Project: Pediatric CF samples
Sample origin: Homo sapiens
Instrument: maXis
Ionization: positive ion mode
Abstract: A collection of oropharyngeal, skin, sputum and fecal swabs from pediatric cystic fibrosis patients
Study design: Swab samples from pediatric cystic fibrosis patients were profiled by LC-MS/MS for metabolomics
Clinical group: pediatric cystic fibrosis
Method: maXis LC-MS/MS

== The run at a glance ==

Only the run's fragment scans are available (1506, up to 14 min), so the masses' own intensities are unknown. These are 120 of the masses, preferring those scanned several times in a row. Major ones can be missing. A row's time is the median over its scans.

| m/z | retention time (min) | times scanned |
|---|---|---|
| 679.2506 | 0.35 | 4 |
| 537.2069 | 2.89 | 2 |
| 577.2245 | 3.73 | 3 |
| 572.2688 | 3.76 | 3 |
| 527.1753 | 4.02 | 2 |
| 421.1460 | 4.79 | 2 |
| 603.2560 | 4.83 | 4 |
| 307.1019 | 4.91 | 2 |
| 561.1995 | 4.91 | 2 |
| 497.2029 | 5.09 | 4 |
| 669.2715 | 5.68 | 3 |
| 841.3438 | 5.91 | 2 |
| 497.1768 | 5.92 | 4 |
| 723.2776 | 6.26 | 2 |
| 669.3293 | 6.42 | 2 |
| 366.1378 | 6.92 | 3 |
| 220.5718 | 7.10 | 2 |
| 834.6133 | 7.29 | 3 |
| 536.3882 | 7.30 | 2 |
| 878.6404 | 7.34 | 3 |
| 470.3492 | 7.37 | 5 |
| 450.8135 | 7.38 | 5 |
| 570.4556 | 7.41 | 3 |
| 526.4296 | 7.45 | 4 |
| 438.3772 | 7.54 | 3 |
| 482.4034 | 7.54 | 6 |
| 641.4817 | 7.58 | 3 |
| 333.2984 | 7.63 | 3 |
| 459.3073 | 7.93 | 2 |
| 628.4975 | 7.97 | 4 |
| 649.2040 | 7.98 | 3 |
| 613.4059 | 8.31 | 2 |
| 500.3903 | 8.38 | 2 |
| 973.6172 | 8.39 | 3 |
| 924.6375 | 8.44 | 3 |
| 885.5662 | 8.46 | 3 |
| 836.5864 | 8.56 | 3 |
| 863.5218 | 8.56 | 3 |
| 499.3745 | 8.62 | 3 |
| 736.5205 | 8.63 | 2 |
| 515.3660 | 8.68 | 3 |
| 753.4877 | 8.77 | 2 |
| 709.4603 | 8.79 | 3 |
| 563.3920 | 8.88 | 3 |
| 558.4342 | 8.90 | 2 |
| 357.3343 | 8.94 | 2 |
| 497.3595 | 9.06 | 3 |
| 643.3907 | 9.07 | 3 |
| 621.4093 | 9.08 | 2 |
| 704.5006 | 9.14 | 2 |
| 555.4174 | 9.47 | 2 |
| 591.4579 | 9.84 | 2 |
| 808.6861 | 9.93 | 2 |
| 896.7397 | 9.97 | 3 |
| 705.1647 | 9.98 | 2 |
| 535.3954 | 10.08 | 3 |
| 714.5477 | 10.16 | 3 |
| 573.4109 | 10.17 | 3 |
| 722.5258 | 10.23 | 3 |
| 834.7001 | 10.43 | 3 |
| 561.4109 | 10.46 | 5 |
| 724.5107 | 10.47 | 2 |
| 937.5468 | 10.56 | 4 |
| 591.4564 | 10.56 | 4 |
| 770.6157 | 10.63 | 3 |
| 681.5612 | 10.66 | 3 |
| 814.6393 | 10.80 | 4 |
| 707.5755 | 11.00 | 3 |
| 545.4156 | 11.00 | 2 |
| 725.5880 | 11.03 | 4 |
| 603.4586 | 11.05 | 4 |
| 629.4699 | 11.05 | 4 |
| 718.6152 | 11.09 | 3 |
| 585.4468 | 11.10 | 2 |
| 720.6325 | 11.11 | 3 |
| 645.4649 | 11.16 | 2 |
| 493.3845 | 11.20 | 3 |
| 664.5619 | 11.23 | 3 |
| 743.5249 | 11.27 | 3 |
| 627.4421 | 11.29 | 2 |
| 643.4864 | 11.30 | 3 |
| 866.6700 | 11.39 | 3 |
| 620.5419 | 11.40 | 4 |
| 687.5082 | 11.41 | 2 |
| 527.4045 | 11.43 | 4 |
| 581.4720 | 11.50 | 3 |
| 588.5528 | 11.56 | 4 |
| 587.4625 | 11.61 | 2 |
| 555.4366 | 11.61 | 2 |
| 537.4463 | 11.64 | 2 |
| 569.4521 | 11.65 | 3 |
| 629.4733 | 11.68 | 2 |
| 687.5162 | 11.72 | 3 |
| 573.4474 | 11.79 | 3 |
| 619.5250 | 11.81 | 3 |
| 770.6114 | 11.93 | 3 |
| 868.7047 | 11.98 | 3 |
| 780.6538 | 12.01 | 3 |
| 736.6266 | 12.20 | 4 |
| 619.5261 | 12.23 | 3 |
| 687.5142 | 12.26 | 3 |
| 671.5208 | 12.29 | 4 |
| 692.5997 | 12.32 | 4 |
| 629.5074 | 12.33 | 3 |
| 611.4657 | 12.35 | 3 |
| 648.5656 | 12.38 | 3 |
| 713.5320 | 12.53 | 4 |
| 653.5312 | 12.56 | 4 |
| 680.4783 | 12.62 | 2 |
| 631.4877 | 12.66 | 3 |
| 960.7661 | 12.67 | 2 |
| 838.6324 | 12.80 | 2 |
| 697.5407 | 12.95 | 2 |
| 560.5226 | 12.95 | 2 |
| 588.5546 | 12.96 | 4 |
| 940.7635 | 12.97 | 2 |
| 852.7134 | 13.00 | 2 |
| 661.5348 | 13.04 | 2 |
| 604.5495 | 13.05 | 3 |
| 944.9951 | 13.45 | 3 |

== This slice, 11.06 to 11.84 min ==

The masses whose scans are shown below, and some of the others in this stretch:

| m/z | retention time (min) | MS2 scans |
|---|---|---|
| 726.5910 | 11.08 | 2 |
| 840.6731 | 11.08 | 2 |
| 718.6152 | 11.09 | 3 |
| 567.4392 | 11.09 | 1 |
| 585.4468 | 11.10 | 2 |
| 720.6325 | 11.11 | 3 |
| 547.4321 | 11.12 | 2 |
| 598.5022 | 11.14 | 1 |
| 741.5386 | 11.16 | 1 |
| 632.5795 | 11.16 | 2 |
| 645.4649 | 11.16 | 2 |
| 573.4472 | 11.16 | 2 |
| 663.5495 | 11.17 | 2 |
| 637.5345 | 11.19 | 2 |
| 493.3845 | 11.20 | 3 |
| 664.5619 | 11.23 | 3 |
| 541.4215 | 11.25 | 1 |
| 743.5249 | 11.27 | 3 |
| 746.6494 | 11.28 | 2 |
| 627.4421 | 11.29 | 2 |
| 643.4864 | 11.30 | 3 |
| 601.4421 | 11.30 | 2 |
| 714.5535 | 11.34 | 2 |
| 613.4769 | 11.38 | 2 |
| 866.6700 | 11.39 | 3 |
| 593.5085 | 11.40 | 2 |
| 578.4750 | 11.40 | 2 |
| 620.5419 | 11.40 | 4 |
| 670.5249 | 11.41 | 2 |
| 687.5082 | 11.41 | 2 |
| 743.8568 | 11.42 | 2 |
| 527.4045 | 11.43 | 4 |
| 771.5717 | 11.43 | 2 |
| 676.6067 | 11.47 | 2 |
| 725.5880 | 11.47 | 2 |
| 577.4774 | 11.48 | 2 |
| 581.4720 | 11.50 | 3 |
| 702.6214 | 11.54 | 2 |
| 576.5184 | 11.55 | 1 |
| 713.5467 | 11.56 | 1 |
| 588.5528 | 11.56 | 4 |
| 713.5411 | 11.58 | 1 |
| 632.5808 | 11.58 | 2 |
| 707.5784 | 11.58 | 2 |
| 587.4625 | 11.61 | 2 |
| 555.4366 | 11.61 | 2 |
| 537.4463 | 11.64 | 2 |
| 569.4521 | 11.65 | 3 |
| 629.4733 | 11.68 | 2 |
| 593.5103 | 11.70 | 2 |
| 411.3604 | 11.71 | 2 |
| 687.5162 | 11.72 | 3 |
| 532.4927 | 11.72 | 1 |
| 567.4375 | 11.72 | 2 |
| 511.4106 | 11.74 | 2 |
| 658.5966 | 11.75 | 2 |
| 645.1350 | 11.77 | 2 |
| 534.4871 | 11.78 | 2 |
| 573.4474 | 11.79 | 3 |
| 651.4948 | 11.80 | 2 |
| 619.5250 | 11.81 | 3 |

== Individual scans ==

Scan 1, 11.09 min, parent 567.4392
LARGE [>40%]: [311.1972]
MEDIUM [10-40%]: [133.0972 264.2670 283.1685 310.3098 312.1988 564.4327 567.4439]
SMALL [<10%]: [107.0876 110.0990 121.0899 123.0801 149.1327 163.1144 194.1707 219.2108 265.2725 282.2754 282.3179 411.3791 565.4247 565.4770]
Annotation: Best ion formula, uncertain: C37H59O4+. This ion alone may not settle the call. Some main peaks are unassigned, so the spectrum may be mixed.

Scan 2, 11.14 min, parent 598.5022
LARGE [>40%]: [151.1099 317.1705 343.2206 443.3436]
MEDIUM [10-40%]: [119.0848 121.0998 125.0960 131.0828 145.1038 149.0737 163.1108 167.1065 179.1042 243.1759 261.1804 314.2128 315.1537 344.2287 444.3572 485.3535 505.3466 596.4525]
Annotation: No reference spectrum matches. No formula scored well. Low-mass fragments fit 125.0960 C8H13O+, 119.0848 C9H11+.

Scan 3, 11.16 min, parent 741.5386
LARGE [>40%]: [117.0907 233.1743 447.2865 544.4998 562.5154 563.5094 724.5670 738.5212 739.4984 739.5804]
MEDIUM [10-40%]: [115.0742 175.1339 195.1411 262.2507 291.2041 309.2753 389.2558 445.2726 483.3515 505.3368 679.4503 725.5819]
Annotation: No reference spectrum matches. No formula scored well. Low-mass fragments fit 117.0907 C6H13O2+.

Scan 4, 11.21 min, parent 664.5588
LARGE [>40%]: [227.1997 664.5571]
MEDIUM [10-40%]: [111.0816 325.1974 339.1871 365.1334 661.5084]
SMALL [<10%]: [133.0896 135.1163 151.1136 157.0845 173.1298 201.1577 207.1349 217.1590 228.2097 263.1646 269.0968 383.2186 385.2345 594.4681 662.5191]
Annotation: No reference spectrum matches. No formula scored well. Low-mass fragments fit 135.1163 C10H15+.

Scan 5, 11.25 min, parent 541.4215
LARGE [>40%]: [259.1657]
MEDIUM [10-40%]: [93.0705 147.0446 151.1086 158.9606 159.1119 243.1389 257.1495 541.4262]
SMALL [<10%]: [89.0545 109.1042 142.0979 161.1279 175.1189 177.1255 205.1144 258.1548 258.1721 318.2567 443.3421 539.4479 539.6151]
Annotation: Best ion formula, uncertain: C33H58NaO4+. Confidence 0.60.
Peak assignments: 93.0705: C7H9+; 147.0446: C9H7O2+; 151.1086: C8H16NaO+; 257.1495: C15H22NaO2+; 259.1657: C15H24NaO2+; 541.4262: C33H58NaO4+ (precursor)

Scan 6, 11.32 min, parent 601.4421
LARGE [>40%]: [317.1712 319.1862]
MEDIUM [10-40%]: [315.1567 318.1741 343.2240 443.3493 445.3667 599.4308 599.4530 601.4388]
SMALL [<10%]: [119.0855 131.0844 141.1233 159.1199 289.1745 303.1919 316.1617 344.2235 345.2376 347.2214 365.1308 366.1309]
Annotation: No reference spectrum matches. No formula scored well. Low-mass fragments fit 131.0844 C10H11+, 119.0855 C9H11+.

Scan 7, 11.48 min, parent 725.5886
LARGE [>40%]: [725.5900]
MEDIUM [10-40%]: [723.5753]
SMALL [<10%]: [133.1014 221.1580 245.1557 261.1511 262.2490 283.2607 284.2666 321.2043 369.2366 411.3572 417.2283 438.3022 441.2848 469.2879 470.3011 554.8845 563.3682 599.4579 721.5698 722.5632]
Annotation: Best ion formula, uncertain: C41H82NaO8+. This ion alone may not settle the call.

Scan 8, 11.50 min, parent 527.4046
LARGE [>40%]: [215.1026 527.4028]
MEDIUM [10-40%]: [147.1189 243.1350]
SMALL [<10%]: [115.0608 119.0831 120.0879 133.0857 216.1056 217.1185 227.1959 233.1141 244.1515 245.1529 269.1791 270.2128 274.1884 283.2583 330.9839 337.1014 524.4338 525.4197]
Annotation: Best ion formula, uncertain: C29H55N2O6+. This scan alone may not settle the call. Confidence 0.70.
Peak assignments: 215.1026: C9H15N2O4+; 245.1529: C16H21O2+; 527.4028: C29H55N2O6+ (precursor)

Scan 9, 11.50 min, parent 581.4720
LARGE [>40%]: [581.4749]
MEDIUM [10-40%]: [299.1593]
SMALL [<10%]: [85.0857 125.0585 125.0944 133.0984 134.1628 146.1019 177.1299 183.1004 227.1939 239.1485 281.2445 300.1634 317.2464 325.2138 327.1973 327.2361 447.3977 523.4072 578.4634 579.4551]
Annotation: Best ion formula, uncertain: C33H66NaO6+. This ion alone may not settle the call.

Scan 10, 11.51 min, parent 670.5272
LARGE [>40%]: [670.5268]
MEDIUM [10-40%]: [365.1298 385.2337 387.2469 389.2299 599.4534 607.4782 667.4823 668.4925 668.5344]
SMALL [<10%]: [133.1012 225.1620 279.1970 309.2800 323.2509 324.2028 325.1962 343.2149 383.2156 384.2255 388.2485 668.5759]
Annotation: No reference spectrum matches. No formula scored well. Low-mass fragments fit 133.1012 C10H13+.

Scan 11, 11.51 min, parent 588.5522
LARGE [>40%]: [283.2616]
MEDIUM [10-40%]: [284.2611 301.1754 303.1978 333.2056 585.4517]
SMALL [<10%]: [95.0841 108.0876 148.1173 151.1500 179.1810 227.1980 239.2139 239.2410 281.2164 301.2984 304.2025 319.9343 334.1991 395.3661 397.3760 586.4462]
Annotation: C35H74NO5+; most likely C35H70O5 as [M+NH4]+. No structure assigned. This scan alone may not settle the call. Confidence 0.82.
Ranked candidates for C35H70O5 [M+NH4]+: 2-[2-(2-tridecoxyethoxy)ethoxy]ethyl hexadecanoate, CCCCCCCCCCCCCCCC(=O)OCCOCCOCCOCCCCCCCCCCCCC, p=0.42; other, p=0.58
Peak assignments: 283.2616: C18H35O2+

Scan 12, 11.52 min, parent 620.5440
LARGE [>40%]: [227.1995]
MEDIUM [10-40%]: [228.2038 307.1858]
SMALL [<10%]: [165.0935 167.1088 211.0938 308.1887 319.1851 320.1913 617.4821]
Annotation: Tentatively CCCCCCCCCCCCCOCCOCCOCCOCCOCCOC(=O)CCCCCCCCCCC or a related isomer (C35H70O7, [M+NH4]+). Confidence 0.59.
Peak assignments: 227.1995: C14H27O2+

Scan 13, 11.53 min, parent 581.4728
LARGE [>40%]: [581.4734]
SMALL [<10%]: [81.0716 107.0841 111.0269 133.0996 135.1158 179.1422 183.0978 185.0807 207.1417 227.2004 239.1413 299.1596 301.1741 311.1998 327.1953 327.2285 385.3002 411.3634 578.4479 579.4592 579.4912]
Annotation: Best ion formula, uncertain: C33H66NaO6+. This ion alone may not settle the call.

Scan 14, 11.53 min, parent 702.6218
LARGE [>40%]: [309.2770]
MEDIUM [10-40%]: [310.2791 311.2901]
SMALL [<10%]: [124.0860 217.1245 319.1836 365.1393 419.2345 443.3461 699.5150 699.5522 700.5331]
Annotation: Best ion formula, uncertain: C41H84NO7+. Confidence 0.55.
Peak assignments: 309.2770: C20H37O2+

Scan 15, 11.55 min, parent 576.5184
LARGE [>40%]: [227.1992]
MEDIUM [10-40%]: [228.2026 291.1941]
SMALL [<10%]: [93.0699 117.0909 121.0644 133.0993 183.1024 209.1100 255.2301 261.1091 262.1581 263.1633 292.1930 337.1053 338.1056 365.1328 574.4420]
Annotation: C33H70NO6+; most likely C33H66O6 as [M+NH4]+. No structure assigned. Confidence 0.90. Likely class: Fatty Acyls.
Ranked candidates for C33H66O6 [M+NH4]+: 2-[2-[2-(2-tridecoxyethoxy)ethoxy]ethoxy]ethyl dodecanoate, CCCCCCCCCCCCCOCCOCCOCCOCCOC(=O)CCCCCCCCCCC, p=0.51; other, p=0.49
Peak assignments: 227.1992: C14H27O2+

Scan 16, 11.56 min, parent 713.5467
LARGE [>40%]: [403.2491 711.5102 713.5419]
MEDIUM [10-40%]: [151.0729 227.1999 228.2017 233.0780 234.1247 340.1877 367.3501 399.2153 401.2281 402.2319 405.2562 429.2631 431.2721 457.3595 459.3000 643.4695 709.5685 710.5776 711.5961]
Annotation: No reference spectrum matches. No formula scored well.

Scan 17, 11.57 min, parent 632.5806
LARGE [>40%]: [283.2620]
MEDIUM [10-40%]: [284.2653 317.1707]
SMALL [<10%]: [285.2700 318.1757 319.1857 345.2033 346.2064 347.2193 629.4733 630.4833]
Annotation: C37H78NO6+; most likely C37H74O6 as [M+NH4]+. No structure assigned. Confidence 0.97. Likely class: Fatty Acyls.
Ranked candidates for C37H74O6 [M+NH4]+: CCCCCCCCCCCCCCCC(=O)OCCOCCOCCOCCOCCCCCCCCCCCCC, p=0.50; other, p=0.50
Peak assignments: 283.2620: C18H35O2+

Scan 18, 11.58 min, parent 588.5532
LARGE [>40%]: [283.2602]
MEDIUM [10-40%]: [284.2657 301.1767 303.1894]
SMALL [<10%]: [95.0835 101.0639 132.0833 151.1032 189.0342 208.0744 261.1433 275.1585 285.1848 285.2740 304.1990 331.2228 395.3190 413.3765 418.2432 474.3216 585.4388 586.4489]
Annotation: Best ion formula, uncertain: C35H74NO5+. This scan alone may not settle the call. Some main peaks are unassigned, so the spectrum may be mixed.

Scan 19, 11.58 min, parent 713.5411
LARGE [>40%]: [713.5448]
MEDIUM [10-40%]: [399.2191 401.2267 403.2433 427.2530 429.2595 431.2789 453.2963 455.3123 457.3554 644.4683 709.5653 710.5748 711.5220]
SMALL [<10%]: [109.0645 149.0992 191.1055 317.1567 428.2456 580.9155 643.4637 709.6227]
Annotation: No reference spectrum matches. No formula scored well. Low-mass fragments fit 109.0645 C7H9O+.

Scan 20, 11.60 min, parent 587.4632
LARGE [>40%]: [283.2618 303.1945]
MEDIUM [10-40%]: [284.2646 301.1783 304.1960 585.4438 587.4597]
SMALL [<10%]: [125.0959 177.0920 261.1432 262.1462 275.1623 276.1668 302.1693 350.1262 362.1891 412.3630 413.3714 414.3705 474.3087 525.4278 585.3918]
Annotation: Ion formula C37H63O5+; adduct and structure open. This scan alone may not settle the call. Confidence 0.93.
Peak assignments: 275.1623: C17H23O3+; 283.2618: C18H35O2+; 301.1783: C19H25O3+; 303.1945: C19H27O3+; 525.4278: C35H57O3+ (C2H6O2 lost); 587.4597: C37H63O5+ (precursor)

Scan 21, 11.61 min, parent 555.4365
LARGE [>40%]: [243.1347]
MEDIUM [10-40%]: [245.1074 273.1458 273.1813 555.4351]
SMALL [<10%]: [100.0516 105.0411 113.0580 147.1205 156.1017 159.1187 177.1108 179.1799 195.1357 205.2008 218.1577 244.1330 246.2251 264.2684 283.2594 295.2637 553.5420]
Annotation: Best ion formula, uncertain: C31H59N2O6+. This scan alone may not settle the call.

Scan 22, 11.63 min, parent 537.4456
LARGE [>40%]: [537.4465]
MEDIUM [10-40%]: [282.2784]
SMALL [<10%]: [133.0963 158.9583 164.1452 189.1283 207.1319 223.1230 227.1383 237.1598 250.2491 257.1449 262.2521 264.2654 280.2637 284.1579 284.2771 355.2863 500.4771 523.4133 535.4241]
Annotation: Best ion formula, uncertain: C31H62NaO5+. This ion alone may not settle the call.

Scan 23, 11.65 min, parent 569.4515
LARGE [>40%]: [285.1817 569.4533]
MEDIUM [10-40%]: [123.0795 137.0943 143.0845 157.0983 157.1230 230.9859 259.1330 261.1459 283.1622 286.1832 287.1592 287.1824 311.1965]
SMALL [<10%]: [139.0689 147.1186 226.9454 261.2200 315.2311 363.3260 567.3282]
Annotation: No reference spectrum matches. No formula scored well. Low-mass fragments fit 143.0845 C11H11+.

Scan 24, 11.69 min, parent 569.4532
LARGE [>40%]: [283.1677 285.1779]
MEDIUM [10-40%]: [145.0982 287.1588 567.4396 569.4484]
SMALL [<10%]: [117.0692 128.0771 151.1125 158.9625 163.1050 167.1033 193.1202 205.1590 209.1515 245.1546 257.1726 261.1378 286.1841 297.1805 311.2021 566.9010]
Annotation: Best ion formula, uncertain: C37H61O4+. Some main peaks are unassigned, so the spectrum may be mixed.

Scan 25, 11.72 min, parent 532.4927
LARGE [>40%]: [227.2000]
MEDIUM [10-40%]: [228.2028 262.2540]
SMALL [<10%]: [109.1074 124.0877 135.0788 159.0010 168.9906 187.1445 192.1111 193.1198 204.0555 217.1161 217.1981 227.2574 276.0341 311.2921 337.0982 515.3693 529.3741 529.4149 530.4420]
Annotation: Tentatively 2-[2-(2-tridecoxyethoxy)ethoxy]ethyl dodecanoate, CCCCCCCCCCCCCOCCOCCOCCOC(=O)CCCCCCCCCCC or a related isomer (C31H62O5, [M+NH4]+). Confidence 0.60. Likely class: Fatty Acyls. This scan alone may not settle the call.
Peak assignments: 227.2000: C14H27O2+

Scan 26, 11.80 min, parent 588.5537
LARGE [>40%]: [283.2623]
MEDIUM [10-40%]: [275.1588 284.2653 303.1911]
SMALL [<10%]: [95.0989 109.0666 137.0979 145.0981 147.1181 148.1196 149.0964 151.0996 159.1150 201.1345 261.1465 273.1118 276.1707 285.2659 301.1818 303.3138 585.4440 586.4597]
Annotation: C35H74NO5+; most likely C35H70O5 as [M+NH4]+. No structure assigned. Confidence 0.84.
Ranked candidates for C35H70O5 [M+NH4]+: 2-[2-(2-tridecoxyethoxy)ethoxy]ethyl hexadecanoate, CCCCCCCCCCCCCCCC(=O)OCCOCCOCCOCCCCCCCCCCCCC, p=0.52; other, p=0.48
Peak assignments: 149.0964: C10H13O+; 283.2623: C18H35O2+

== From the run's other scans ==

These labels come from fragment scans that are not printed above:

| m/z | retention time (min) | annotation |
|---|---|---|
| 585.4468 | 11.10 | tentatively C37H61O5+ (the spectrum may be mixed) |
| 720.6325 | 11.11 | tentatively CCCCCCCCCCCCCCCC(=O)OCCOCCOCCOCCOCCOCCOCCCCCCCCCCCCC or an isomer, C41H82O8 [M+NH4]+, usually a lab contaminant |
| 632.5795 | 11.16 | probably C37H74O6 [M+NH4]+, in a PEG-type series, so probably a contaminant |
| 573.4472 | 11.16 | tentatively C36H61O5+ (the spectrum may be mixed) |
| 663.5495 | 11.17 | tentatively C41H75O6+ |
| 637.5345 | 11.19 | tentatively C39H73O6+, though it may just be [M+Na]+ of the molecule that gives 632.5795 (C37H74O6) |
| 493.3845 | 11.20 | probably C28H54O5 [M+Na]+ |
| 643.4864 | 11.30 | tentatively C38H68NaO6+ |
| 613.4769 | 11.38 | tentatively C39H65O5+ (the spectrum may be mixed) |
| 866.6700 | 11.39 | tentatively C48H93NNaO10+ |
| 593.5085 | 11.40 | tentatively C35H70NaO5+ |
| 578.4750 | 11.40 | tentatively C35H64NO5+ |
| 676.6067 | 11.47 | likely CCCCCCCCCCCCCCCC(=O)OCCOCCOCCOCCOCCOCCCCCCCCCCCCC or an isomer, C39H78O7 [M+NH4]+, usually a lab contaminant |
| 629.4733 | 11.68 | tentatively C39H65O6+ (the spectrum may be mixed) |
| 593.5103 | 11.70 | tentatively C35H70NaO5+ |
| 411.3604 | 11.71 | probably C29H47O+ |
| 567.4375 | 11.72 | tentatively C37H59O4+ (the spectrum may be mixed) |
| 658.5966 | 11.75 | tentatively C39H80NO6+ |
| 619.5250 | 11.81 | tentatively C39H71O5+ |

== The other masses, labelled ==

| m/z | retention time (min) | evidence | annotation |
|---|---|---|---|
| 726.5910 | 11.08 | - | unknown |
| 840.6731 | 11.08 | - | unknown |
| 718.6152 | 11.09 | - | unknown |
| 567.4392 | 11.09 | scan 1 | tentatively C37H59O4+ (the spectrum may be mixed) |
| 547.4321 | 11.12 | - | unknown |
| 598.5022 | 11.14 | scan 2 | unknown |
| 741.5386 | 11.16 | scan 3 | unknown |
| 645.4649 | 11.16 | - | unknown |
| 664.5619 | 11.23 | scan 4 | unknown |
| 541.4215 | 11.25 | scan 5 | tentatively C33H58NaO4+ |
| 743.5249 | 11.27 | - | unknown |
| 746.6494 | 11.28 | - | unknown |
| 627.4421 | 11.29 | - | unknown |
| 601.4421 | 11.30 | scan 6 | unknown |
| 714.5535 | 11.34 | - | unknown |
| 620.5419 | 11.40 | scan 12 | tentatively CCCCCCCCCCCCCOCCOCCOCCOCCOCCOC(=O)CCCCCCCCCCC or an isomer, C35H70O7 [M+NH4]+, usually a lab contaminant |
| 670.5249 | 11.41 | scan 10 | unknown |
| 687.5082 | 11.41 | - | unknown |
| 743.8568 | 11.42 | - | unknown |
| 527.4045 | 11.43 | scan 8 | tentatively C29H55N2O6+ |
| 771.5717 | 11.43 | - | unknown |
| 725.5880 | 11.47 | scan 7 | tentatively C41H82NaO8+ |
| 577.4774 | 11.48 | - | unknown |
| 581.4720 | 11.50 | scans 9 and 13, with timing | probably [M+Na]+ of the molecule that gives 576.5184 (C33H66O6) |
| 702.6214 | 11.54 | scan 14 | tentatively C41H84NO7+ |
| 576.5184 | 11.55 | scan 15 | probably C33H66O6 [M+NH4]+ |
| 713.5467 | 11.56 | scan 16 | unknown |
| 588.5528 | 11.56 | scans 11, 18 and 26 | probably C35H70O5 [M+NH4]+, in a PEG-type series, so probably a contaminant |
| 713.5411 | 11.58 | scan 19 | unknown |
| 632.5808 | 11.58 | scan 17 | probably C37H74O6 [M+NH4]+, in a PEG-type series, so probably a contaminant |
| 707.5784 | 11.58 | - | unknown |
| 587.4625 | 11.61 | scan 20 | probably C37H63O5+ |
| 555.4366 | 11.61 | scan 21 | tentatively C31H59N2O6+ |
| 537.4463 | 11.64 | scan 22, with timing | probably [M+Na]+ of the molecule that gives 532.4927 (C31H62O5), usually a lab contaminant |
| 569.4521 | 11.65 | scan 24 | tentatively C37H61O4+ (the spectrum may be mixed) |
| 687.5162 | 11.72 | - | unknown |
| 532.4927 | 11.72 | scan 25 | tentatively 2-[2-(2-tridecoxyethoxy)ethoxy]ethyl dodecanoate or an isomer, C31H62O5 [M+NH4]+, usually a lab contaminant |
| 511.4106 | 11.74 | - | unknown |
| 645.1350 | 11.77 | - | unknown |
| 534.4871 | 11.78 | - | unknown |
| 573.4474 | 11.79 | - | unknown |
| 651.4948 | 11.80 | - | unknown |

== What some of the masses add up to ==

- At 11.55 min, 2 masses probably come from one molecule, C33H66O6: 576.5184 [M+NH4]+ and 581.4720 [M+Na]+.
- At 11.72 min, 2 masses probably come from one molecule, tentatively 2-[2-(2-tridecoxyethoxy)ethoxy]ethyl dodecanoate or an isomer (C31H62O5), usually a lab contaminant: 532.4927 [M+NH4]+ and 537.4463 [M+Na]+.